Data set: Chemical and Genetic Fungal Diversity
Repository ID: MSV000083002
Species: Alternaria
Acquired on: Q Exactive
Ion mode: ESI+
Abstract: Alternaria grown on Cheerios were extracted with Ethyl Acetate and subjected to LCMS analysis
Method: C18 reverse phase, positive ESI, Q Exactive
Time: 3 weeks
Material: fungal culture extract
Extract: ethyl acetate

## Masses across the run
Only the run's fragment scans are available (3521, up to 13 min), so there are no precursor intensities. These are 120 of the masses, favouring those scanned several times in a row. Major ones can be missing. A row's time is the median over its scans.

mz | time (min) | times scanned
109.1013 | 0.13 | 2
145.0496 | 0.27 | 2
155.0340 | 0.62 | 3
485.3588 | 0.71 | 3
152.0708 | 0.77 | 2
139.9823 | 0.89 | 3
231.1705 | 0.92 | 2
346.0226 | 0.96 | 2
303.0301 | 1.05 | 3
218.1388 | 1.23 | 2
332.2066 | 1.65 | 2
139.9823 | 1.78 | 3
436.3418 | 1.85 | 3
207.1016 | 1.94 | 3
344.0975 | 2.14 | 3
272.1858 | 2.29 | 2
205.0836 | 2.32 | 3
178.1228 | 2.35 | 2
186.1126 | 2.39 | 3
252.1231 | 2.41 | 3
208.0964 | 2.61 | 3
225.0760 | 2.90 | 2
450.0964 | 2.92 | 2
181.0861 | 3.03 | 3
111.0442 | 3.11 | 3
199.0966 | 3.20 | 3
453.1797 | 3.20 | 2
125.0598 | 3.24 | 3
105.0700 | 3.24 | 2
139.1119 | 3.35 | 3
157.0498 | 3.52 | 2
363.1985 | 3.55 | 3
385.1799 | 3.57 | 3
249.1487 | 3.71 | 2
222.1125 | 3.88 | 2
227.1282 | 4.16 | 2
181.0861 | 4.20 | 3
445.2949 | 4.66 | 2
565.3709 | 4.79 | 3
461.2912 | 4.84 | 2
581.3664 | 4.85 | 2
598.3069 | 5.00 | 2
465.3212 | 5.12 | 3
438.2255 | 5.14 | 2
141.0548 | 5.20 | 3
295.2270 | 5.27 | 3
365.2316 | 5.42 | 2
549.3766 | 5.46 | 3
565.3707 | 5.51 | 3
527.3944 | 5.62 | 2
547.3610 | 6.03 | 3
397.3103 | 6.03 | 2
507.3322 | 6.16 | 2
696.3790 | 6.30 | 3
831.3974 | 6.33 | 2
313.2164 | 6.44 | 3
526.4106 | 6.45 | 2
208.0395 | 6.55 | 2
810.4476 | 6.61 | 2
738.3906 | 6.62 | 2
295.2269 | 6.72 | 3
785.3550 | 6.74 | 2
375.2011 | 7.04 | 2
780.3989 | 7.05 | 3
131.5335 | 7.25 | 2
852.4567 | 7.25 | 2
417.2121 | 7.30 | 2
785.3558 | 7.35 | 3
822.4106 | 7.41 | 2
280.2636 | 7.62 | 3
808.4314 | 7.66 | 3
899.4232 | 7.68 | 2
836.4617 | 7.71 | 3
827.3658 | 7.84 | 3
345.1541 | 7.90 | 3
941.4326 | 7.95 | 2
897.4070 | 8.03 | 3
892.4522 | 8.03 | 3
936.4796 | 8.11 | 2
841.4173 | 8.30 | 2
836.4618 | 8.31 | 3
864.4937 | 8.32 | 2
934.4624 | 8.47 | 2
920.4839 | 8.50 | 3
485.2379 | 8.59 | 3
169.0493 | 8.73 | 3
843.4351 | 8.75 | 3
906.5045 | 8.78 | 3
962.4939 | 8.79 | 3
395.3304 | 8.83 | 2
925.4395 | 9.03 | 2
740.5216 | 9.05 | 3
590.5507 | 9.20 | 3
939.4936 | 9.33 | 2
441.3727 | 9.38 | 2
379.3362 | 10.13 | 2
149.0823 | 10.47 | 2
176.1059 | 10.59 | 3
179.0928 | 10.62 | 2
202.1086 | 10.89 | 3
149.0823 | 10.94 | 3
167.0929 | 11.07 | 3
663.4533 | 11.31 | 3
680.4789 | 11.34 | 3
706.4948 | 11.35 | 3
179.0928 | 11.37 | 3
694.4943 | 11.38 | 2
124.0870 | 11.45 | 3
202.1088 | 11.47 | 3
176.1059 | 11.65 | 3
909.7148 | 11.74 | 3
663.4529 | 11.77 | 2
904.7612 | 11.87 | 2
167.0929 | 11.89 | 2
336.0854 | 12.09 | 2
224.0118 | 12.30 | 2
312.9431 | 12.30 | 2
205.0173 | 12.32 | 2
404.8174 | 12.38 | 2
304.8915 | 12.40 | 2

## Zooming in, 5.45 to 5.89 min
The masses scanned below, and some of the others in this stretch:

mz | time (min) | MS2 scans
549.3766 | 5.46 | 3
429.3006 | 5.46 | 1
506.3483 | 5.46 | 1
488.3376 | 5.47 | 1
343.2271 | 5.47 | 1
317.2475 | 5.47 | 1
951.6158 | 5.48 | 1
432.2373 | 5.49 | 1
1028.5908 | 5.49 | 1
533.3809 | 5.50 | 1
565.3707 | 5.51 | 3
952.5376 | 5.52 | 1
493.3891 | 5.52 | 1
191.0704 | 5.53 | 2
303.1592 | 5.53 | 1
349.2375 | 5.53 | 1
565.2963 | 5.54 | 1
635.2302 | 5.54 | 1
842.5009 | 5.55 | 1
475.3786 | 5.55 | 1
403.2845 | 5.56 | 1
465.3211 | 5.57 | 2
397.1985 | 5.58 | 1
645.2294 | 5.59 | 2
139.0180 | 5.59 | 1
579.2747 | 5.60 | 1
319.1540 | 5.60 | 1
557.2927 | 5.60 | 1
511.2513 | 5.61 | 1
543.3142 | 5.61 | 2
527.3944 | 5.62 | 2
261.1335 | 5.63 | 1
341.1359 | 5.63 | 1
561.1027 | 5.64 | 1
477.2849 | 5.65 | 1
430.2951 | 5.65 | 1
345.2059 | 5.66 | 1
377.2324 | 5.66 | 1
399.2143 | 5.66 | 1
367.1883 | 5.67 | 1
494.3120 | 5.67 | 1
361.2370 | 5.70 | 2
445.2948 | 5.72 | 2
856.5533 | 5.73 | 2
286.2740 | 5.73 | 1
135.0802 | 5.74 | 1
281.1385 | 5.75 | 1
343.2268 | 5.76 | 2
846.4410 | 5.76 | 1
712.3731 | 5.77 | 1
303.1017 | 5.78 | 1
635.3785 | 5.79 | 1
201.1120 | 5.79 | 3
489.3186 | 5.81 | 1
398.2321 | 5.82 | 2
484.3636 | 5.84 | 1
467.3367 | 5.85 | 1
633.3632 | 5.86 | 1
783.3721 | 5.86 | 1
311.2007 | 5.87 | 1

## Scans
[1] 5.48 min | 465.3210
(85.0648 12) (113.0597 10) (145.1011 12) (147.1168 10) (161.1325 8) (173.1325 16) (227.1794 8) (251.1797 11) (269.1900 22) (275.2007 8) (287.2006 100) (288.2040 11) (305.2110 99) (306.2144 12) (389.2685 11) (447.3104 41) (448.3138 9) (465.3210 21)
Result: The ion is C27H45O6+. (p = 1.00).
Peak assignments:
  465.3210 C27H45O6+ (precursor)
  447.3104 C27H43O5+ (H2O lost)
  389.2685 C24H37O4+ (C3H8O2 lost)
  305.2110 C19H29O3+
  287.2006 C19H27O2+
  275.2007 C18H27O2+
  251.1797 C19H23+
  227.1794 C17H23+
  173.1325 C13H17+
  161.1325 C12H17+
  147.1168 C11H15+
  145.1011 C11H13+
  113.0597 C6H9O2+
  85.0648 C5H9O+

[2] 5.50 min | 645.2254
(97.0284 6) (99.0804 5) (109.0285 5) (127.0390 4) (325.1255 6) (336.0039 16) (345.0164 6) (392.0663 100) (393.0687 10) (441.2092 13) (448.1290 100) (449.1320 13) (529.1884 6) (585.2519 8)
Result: Fragments with one fitting formula: 109.0285 C6H5O2+, 99.0804 C6H11O+, 97.0284 C5H5O2+.

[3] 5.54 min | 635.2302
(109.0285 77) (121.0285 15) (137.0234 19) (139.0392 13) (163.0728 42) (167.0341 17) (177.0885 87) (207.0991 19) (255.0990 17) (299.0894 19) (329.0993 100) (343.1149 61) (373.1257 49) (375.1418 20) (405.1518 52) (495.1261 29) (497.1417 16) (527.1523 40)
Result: Fragments with one fitting formula: 139.0392 C7H7O3+, 109.0285 C6H5O2+.

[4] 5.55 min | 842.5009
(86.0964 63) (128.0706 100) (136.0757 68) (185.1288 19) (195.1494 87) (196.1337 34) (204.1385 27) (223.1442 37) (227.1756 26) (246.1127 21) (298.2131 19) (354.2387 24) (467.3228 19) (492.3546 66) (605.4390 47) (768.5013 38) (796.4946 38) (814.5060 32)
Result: Neutral losses: CO to 814.5060, CH2O2 to 796.4946, C2H2O3 to 768.5013. Fragments with one fitting formula: 136.0757 C8H10NO+, 128.0706 C6H10NO2+, 86.0964 C5H12N+.

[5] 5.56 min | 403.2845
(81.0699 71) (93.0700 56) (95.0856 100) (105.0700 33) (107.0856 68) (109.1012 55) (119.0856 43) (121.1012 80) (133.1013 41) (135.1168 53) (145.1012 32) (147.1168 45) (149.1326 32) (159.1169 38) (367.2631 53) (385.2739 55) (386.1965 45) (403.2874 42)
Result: Tentatively terpestacin, CC1=CCC2(C)C(=O)C(O)=C(C(C)CO)C2CC=C(C)C(O)CCC(C)=CCC1 (C25H38O4, [M+H]+). (p = 0.51).
Chance of each structure for C25H38O4 [M+H]+:
  51% terpestacin, CC1=CCC2(C)C(=O)C(O)=C(C(C)CO)C2CC=C(C)C(O)CCC(C)=CCC1
  49% something else
Peak assignments:
  403.2874 C25H39O4+ (precursor)
  385.2739 C25H37O3+ (H2O lost)
  367.2631 C25H35O2+ (2 H2O lost)
  159.1169 C12H15+
  149.1326 C11H17+
  147.1168 C11H15+
  145.1012 C11H13+
  135.1168 C10H15+
  133.1013 C10H13+
  121.1012 C9H13+
  119.0856 C9H11+
  109.1012 C8H13+
  107.0856 C8H11+
  105.0700 C8H9+
  95.0856 C7H11+
  93.0700 C7H9+
  81.0699 C6H9+

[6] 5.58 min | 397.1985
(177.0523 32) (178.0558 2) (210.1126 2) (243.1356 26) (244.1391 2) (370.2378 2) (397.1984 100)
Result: C22H30NaO5+; most likely C22H30O5 as [M+Na]+. No structure assigned. (p = 0.86).
Peak assignments:
  397.1984 C22H30NaO5+ (precursor)
  243.1356 C14H20NaO2+
  177.0523 C8H10NaO3+

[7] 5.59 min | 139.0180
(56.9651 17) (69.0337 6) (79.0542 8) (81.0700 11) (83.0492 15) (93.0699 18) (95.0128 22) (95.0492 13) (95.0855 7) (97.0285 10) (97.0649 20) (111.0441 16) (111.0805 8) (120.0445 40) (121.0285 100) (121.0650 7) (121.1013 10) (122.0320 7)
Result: Likely calcium adduct ion: CaC4H7N2O+. A better scan would help confirm this. (p = 0.77)

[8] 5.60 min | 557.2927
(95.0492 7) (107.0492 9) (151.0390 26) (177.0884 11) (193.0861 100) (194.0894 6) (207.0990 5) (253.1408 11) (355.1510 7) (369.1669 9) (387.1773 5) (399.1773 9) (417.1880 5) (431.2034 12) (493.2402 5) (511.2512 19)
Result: Neutral losses: C2H6O to 511.2512. Fragments with one fitting formula: 107.0492 C7H7O+, 95.0492 C6H7O+.

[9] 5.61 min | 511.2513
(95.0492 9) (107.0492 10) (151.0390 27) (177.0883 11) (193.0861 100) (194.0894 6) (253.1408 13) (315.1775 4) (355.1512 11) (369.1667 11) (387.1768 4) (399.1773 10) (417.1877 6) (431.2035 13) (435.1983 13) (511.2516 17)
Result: Fragments with one fitting formula: 107.0492 C7H7O+, 95.0492 C6H7O+.

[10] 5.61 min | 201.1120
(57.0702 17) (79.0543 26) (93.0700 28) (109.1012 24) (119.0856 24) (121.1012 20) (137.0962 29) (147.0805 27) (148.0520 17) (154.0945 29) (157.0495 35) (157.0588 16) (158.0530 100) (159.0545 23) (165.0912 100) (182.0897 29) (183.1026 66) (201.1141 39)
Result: C10H17O4+; most likely C10H16O4 as [M+H]+. No structure assigned. (p = 0.93).
Peak assignments:
  201.1141 C10H17O4+ (precursor)
  183.1026 C10H15O3+ (H2O lost)
  165.0912 C10H13O2+ (2 H2O lost)
  157.0495 C7H9O4+ (C3H8 lost)
  147.0805 C10H11O+ (3 H2O lost)
  137.0962 C9H13O+ (CH2O2 + H2O lost)
  121.1012 C9H13+ (CH4O4 lost)
  119.0856 C9H11+
  109.1012 C8H13+ (C2H4O4 lost)
  93.0700 C7H9+
  79.0543 C6H7+
  57.0702 C4H9+

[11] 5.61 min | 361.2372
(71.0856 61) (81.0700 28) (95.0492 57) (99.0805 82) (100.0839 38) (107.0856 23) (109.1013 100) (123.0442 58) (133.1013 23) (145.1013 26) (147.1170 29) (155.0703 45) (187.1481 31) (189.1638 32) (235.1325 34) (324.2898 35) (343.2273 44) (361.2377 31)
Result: The ion is C22H33O4+. (p = 1.00). Likely class: Prenol lipids.
Peak assignments:
  361.2377 C22H33O4+ (precursor)
  343.2273 C22H31O3+ (H2O lost)
  235.1325 C14H19O3+
  189.1638 C14H21+
  187.1481 C14H19+
  155.0703 C8H11O3+
  147.1170 C11H15+
  145.1013 C11H13+
  133.1013 C10H13+
  123.0442 C7H7O2+
  109.1013 C8H13+
  107.0856 C8H11+
  99.0805 C6H11O+
  95.0492 C6H7O+
  81.0700 C6H9+
  71.0856 C5H11+

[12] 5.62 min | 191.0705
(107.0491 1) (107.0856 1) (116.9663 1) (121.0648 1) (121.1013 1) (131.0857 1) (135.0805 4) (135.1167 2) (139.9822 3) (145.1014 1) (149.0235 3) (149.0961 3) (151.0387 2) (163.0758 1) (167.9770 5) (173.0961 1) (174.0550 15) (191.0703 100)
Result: Likely calcium adduct ion: CaC5H15N2O3+. (p = 0.57)

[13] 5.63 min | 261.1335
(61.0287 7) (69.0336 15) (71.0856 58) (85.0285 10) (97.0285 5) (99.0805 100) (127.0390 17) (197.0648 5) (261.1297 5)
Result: The ion is C12H21O6+. (p = 1.00).
Peak assignments:
  127.0390 C6H7O3+
  99.0805 C6H11O+
  97.0285 C5H5O2+
  85.0285 C4H5O2+
  71.0856 C5H11+
  69.0336 C4H5O+
  61.0287 C2H5O2+

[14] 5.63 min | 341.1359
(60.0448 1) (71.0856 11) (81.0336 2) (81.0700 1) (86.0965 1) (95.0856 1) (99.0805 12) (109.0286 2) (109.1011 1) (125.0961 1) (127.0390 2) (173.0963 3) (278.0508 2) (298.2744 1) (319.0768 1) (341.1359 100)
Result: Fragments with one fitting formula: 127.0390 C6H7O3+, 125.0961 C8H13O+, 109.0286 C6H5O2+, 99.0805 C6H11O+, 95.0856 C7H11+, 86.0965 C5H12N+, 81.0700 C6H9+, 81.0336 C5H5O+, 71.0856 C5H11+, 60.0448 C2H6NO+. Tentative formulas, best first: C18H22NaO5+ 0.13.

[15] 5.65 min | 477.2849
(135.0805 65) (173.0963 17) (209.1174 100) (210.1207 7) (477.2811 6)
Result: [M+H]+ of C27H40O7, probably CCCCOCCOCC(O)COc1ccc(C(C)(C)c2ccc(OCC(O)CO)cc2)cc1. (p = 0.74).
Chance of each structure for C27H40O7 [M+H]+:
  74% CCCCOCCOCC(O)COc1ccc(C(C)(C)c2ccc(OCC(O)CO)cc2)cc1
  26% something else
Peak assignments:
  477.2811 C27H41O7+ (precursor)
  209.1174 C12H17O3+
  173.0963 C12H13O+
  135.0805 C9H11O+

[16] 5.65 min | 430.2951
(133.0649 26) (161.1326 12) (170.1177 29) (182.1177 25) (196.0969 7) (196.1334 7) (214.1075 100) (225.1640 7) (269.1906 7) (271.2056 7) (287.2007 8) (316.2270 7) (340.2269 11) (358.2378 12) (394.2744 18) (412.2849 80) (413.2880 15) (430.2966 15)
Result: C26H39NO4, [M+H]+, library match (level 2). SMILES CCC(C)c1c(O)c(C(=O)C2C3C(C)CC(C)CC3C=CC2C2(C)OC2C)c(O)n1C.
Peak assignments:
  430.2966 C26H40NO4+ (precursor)
  412.2849 C26H38NO3+ (H2O lost)
  394.2744 C26H36NO2+ (2 H2O lost)
  358.2378 C22H32NO3+ (C4H8O lost)
  340.2269 C22H30NO2+ (C4H10O2 lost)
  316.2270 C20H30NO2+
  225.1640 C17H21+
  214.1075 C10H16NO4+
  196.1334 C11H18NO2+
  196.0969 C10H14NO3+
  182.1177 C10H16NO2+
  170.1177 C9H16NO2+
  161.1326 C12H17+

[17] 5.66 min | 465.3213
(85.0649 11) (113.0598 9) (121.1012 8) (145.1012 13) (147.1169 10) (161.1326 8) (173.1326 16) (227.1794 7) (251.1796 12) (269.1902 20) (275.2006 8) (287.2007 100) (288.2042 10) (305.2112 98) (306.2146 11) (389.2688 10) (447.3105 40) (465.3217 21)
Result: The ion is C27H45O6+. (p = 1.00).
Peak assignments:
  465.3217 C27H45O6+ (precursor)
  447.3105 C27H43O5+ (H2O lost)
  389.2688 C24H37O4+ (C3H8O2 lost)
  305.2112 C19H29O3+
  287.2007 C19H27O2+
  275.2006 C18H27O2+
  251.1796 C19H23+
  227.1794 C17H23+
  173.1326 C13H17+
  161.1326 C12H17+
  147.1169 C11H15+
  145.1012 C11H13+
  121.1012 C9H13+
  113.0598 C6H9O2+
  85.0649 C5H9O+

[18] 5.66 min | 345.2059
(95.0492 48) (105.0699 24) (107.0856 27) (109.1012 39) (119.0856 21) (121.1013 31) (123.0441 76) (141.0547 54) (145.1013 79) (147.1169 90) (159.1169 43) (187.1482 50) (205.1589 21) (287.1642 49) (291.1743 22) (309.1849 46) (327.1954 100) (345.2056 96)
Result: The ion is C21H29O4+. (p = 1.00).
Peak assignments:
  345.2056 C21H29O4+ (precursor)
  327.1954 C21H27O3+ (H2O lost)
  309.1849 C21H25O2+ (2 H2O lost)
  291.1743 C21H23O+ (3 H2O lost)
  287.1642 C18H23O3+ (C3H6O lost)
  205.1589 C14H21O+
  187.1482 C14H19+
  159.1169 C12H15+
  147.1169 C11H15+
  145.1013 C11H13+
  141.0547 C7H9O3+
  123.0441 C7H7O2+
  121.1013 C9H13+
  119.0856 C9H11+
  109.1012 C8H13+
  107.0856 C8H11+
  105.0699 C8H9+
  95.0492 C6H7O+

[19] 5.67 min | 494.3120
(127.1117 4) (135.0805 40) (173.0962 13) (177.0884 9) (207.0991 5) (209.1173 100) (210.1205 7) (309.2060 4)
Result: Elutes with scan 15, and the two masses fit one molecule, C27H40O7, as [M+H]+ there and [M+NH4]+ here. [M+NH4]+ of C27H40O7, probably CCCCOCCOCC(O)COc1ccc(C(C)(C)c2ccc(OCC(O)CO)cc2)cc1. (p = 0.76).
Chance of each structure for C27H40O7 [M+NH4]+:
  76% CCCCOCCOCC(O)COc1ccc(C(C)(C)c2ccc(OCC(O)CO)cc2)cc1
  24% something else
Peak assignments:
  309.2060 C18H29O4+
  209.1173 C12H17O3+
  173.0962 C12H13O+
  135.0805 C9H11O+
  127.1117 C8H15O+

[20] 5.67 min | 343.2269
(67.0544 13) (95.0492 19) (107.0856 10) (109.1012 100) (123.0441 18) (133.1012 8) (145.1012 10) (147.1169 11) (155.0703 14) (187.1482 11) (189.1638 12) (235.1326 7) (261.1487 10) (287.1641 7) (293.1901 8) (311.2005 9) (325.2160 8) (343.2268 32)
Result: The ion is C22H31O3+. (p = 1.00).
Peak assignments:
  343.2268 C22H31O3+ (precursor)
  325.2160 C22H29O2+ (H2O lost)
  311.2005 C21H27O2+ (CH4O lost)
  293.1901 C21H25O+
  287.1641 C18H23O3+ (C4H8 lost)
  261.1487 C16H21O3+ (C6H10 lost)
  235.1326 C14H19O3+
  189.1638 C14H21+
  187.1482 C14H19+
  155.0703 C8H11O3+
  147.1169 C11H15+
  145.1012 C11H13+
  133.1012 C10H13+
  123.0441 C7H7O2+
  109.1012 C8H13+
  107.0856 C8H11+
  95.0492 C6H7O+
  67.0544 C5H7+

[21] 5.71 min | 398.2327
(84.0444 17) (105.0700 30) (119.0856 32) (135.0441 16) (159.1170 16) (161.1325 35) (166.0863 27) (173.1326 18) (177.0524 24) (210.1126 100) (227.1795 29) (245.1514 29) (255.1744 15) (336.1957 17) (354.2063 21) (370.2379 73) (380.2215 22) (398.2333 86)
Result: C24H32NO4+; most likely C24H31NO4 as [M+H]+. No structure assigned. (p = 0.94).
Chance of each structure for C24H31NO4 [M+H]+:
  10% Altercrasin E, CC=CC1C=C2C=CC3CC(C)CCC3C2(C)C(=O)C12C(=O)NC(C(C)O)C2=O
  10% CC=CC=CC1C=CC2CC(C)C=CC2C1(C)C(O)=C1C(=O)NC(C(C)O)C1=O (in silico)
  80% something else
Peak assignments:
  398.2333 C24H32NO4+ (precursor)
  380.2215 C24H30NO3+ (H2O lost)
  370.2379 C23H32NO3+ (CO lost)
  354.2063 C22H28NO3+ (C2H4O lost)
  336.1957 C22H26NO2+ (C2H6O2 lost)
  255.1744 C18H23O+
  227.1795 C17H23+
  210.1126 C11H16NO3+
  173.1326 C13H17+
  166.0863 C9H12NO2+
  161.1325 C12H17+
  159.1170 C12H15+
  135.0441 C8H7O2+
  119.0856 C9H11+
  105.0700 C8H9+
  84.0444 C4H6NO+

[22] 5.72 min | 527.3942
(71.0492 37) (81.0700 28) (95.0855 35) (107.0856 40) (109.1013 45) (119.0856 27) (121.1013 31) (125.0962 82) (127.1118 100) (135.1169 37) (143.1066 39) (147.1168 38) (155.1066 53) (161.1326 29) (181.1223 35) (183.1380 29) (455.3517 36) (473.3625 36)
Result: C30H55O7+; most likely C30H54O7 as [M+H]+. No structure assigned. (p = 0.93).
Peak assignments:
  473.3625 C30H49O4+ (3 H2O lost)
  455.3517 C30H47O3+
  183.1380 C11H19O2+
  181.1223 C11H17O2+
  161.1326 C12H17+
  155.1066 C9H15O2+
  147.1168 C11H15+
  143.1066 C8H15O2+
  135.1169 C10H15+
  127.1118 C8H15O+
  125.0962 C8H13O+
  121.1013 C9H13+
  119.0856 C9H11+
  109.1013 C8H13+
  107.0856 C8H11+
  95.0855 C7H11+
  81.0700 C6H9+
  71.0492 C4H7O+

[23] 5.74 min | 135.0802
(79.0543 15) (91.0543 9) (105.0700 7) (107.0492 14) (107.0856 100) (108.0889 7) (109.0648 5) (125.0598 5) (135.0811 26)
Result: The ion is C9H11O+. (p = 1.00).
Peak assignments:
  135.0811 C9H11O+ (precursor)
  109.0648 C7H9O+ (C2H2 lost)
  107.0856 C8H11+ (CO lost)
  107.0492 C7H7O+ (C2H4 lost)
  105.0700 C8H9+ (CH2O lost)
  91.0543 C7H7+ (C2H4O lost)
  79.0543 C6H7+ (C3H4O lost)

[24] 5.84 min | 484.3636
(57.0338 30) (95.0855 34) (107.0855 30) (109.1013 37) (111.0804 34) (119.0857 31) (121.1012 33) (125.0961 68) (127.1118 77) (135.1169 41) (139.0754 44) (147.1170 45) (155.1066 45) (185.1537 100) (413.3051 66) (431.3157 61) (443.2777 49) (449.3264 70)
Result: C27H50NO6+; most likely C27H46O6 as [M+NH4]+. No structure assigned. (p = 0.98).
Peak assignments:
  449.3264 C27H45O5+ (H2O + NH3 lost)
  431.3157 C27H43O4+ (2 H2O + NH3 lost)
  413.3051 C27H41O3+
  185.1537 C11H21O2+
  155.1066 C9H15O2+
  147.1170 C11H15+
  139.0754 C8H11O2+
  135.1169 C10H15+
  127.1118 C8H15O+
  125.0961 C8H13O+
  121.1012 C9H13+
  119.0857 C9H11+
  111.0804 C7H11O+
  109.1013 C8H13+
  107.0855 C8H11+
  95.0855 C7H11+
  57.0338 C3H5O+

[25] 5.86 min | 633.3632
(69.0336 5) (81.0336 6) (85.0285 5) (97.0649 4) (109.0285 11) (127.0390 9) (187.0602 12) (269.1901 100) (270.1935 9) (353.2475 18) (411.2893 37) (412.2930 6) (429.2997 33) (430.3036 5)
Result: C35H53O10+; most likely C35H52O10 as [M+H]+. No structure assigned. (p = 0.99).
Peak assignments:
  429.2997 C27H41O4+
  411.2893 C27H39O3+
  353.2475 C24H33O2+
  269.1901 C19H25O+
  187.0602 C8H11O5+
  127.0390 C6H7O3+
  109.0285 C6H5O2+
  97.0649 C6H9O+
  85.0285 C4H5O2+
  81.0336 C5H5O+
  69.0336 C4H5O+

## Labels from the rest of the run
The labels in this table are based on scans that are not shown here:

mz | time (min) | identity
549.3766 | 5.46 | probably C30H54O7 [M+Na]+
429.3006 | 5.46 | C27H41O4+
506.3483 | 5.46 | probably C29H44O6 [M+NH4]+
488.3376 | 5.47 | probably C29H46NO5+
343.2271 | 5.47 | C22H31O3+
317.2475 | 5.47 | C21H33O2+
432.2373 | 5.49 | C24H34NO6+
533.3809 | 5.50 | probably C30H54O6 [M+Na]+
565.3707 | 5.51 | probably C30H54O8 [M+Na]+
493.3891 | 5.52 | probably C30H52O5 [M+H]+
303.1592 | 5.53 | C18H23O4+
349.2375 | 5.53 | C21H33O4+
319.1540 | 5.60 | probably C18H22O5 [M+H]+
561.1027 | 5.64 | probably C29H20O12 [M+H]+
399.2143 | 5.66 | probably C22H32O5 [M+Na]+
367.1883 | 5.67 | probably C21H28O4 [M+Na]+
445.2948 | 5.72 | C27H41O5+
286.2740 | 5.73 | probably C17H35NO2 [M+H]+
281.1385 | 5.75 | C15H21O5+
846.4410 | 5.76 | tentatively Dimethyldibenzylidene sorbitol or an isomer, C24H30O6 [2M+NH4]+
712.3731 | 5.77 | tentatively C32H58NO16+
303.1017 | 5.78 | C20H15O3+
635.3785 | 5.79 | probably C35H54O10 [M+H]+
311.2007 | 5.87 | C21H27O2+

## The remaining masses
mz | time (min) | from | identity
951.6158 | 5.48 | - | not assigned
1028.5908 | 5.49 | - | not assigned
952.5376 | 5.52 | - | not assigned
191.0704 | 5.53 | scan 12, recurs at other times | probably a calcium adduct ion (perhaps background, or a peak's tail)
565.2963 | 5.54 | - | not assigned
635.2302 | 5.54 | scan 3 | not assigned
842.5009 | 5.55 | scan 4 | not assigned
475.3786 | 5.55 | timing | probably [M+H-H2O]+ of the molecule that gives 493.3891 (C30H52O5)
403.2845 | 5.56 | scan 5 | tentatively terpestacin, C25H38O4 [M+H]+
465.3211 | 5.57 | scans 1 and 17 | C27H45O6+
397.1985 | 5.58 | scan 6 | probably C22H30O5 [M+Na]+
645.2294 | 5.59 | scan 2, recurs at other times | not assigned (perhaps background, or a peak's tail)
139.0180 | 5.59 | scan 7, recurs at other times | probably a calcium adduct ion (perhaps background, or a peak's tail)
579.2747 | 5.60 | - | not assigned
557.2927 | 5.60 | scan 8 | not assigned
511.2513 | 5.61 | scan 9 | not assigned
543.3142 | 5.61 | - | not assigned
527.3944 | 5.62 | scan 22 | probably C30H54O7 [M+H]+
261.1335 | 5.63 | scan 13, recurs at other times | C12H21O6+ (perhaps background, or a peak's tail)
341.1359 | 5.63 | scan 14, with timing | probably [M+Na]+ of the molecule that gives 319.1540 (C18H22O5)
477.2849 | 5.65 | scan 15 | likely CCCCOCCOCC(O)COc1ccc(C(C)(C)c2ccc(OCC(O)CO)cc2)cc1, C27H40O7 [M+H]+, usually a lab contaminant
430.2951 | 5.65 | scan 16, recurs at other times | putatively CCC(C)c1c(O)c(C(=O)C2C3C(C)CC(C)CC3C=CC2C2(C)OC2C)c(O)n1C, C26H39NO4 [M+H]+ (perhaps background, or a peak's tail)
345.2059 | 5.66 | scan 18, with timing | probably [M+H]+ of the molecule that gives 367.1883 (C21H28O4)
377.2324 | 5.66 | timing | probably [M+H]+ of the molecule that gives 399.2143 (C22H32O5)
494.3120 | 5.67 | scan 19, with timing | probably [M+NH4]+ of the molecule that gives 477.2849 (C27H40O7), usually a lab contaminant
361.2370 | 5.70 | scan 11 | C22H33O4+
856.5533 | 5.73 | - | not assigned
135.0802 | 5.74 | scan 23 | C9H11O+
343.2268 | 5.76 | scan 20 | C22H31O3+
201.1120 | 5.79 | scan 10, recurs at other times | probably C10H16O4 [M+H]+ (perhaps background, or a peak's tail)
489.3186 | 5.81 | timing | probably [M+Na]+ of the molecule that gives 484.3636 (C27H46O6)
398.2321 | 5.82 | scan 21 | probably C24H31NO4 [M+H]+
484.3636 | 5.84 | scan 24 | probably C27H46O6 [M+NH4]+
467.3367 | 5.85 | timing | probably [M+H]+ of the molecule that gives 484.3636 (C27H46O6)
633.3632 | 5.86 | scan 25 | probably C35H52O10 [M+H]+
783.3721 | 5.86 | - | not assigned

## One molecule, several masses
- At 5.52 min, 2 masses probably come from one molecule, C30H52O5: 493.3891 [M+H]+ and 475.3786 [M+H-H2O]+.
- At 5.60 min, 2 masses probably come from one molecule, C18H22O5: 319.1540 [M+H]+ and 341.1359 [M+Na]+.
- At 5.65 min, 2 masses probably come from one molecule, likely CCCCOCCOCC(O)COc1ccc(C(C)(C)c2ccc(OCC(O)CO)cc2)cc1 (C27H40O7), usually a lab contaminant: 477.2849 [M+H]+ and 494.3120 [M+NH4]+.
- At 5.66 min, 2 masses probably come from one molecule, C22H32O5: 399.2143 [M+Na]+ and 377.2324 [M+H]+.
- At 5.67 min, 2 masses probably come from one molecule, C21H28O4: 367.1883 [M+Na]+ and 345.2059 [M+H]+.
- At 5.84 min, 3 masses probably come from one molecule, C27H46O6: 484.3636 [M+NH4]+, 467.3367 [M+H]+ and 489.3186 [M+Na]+.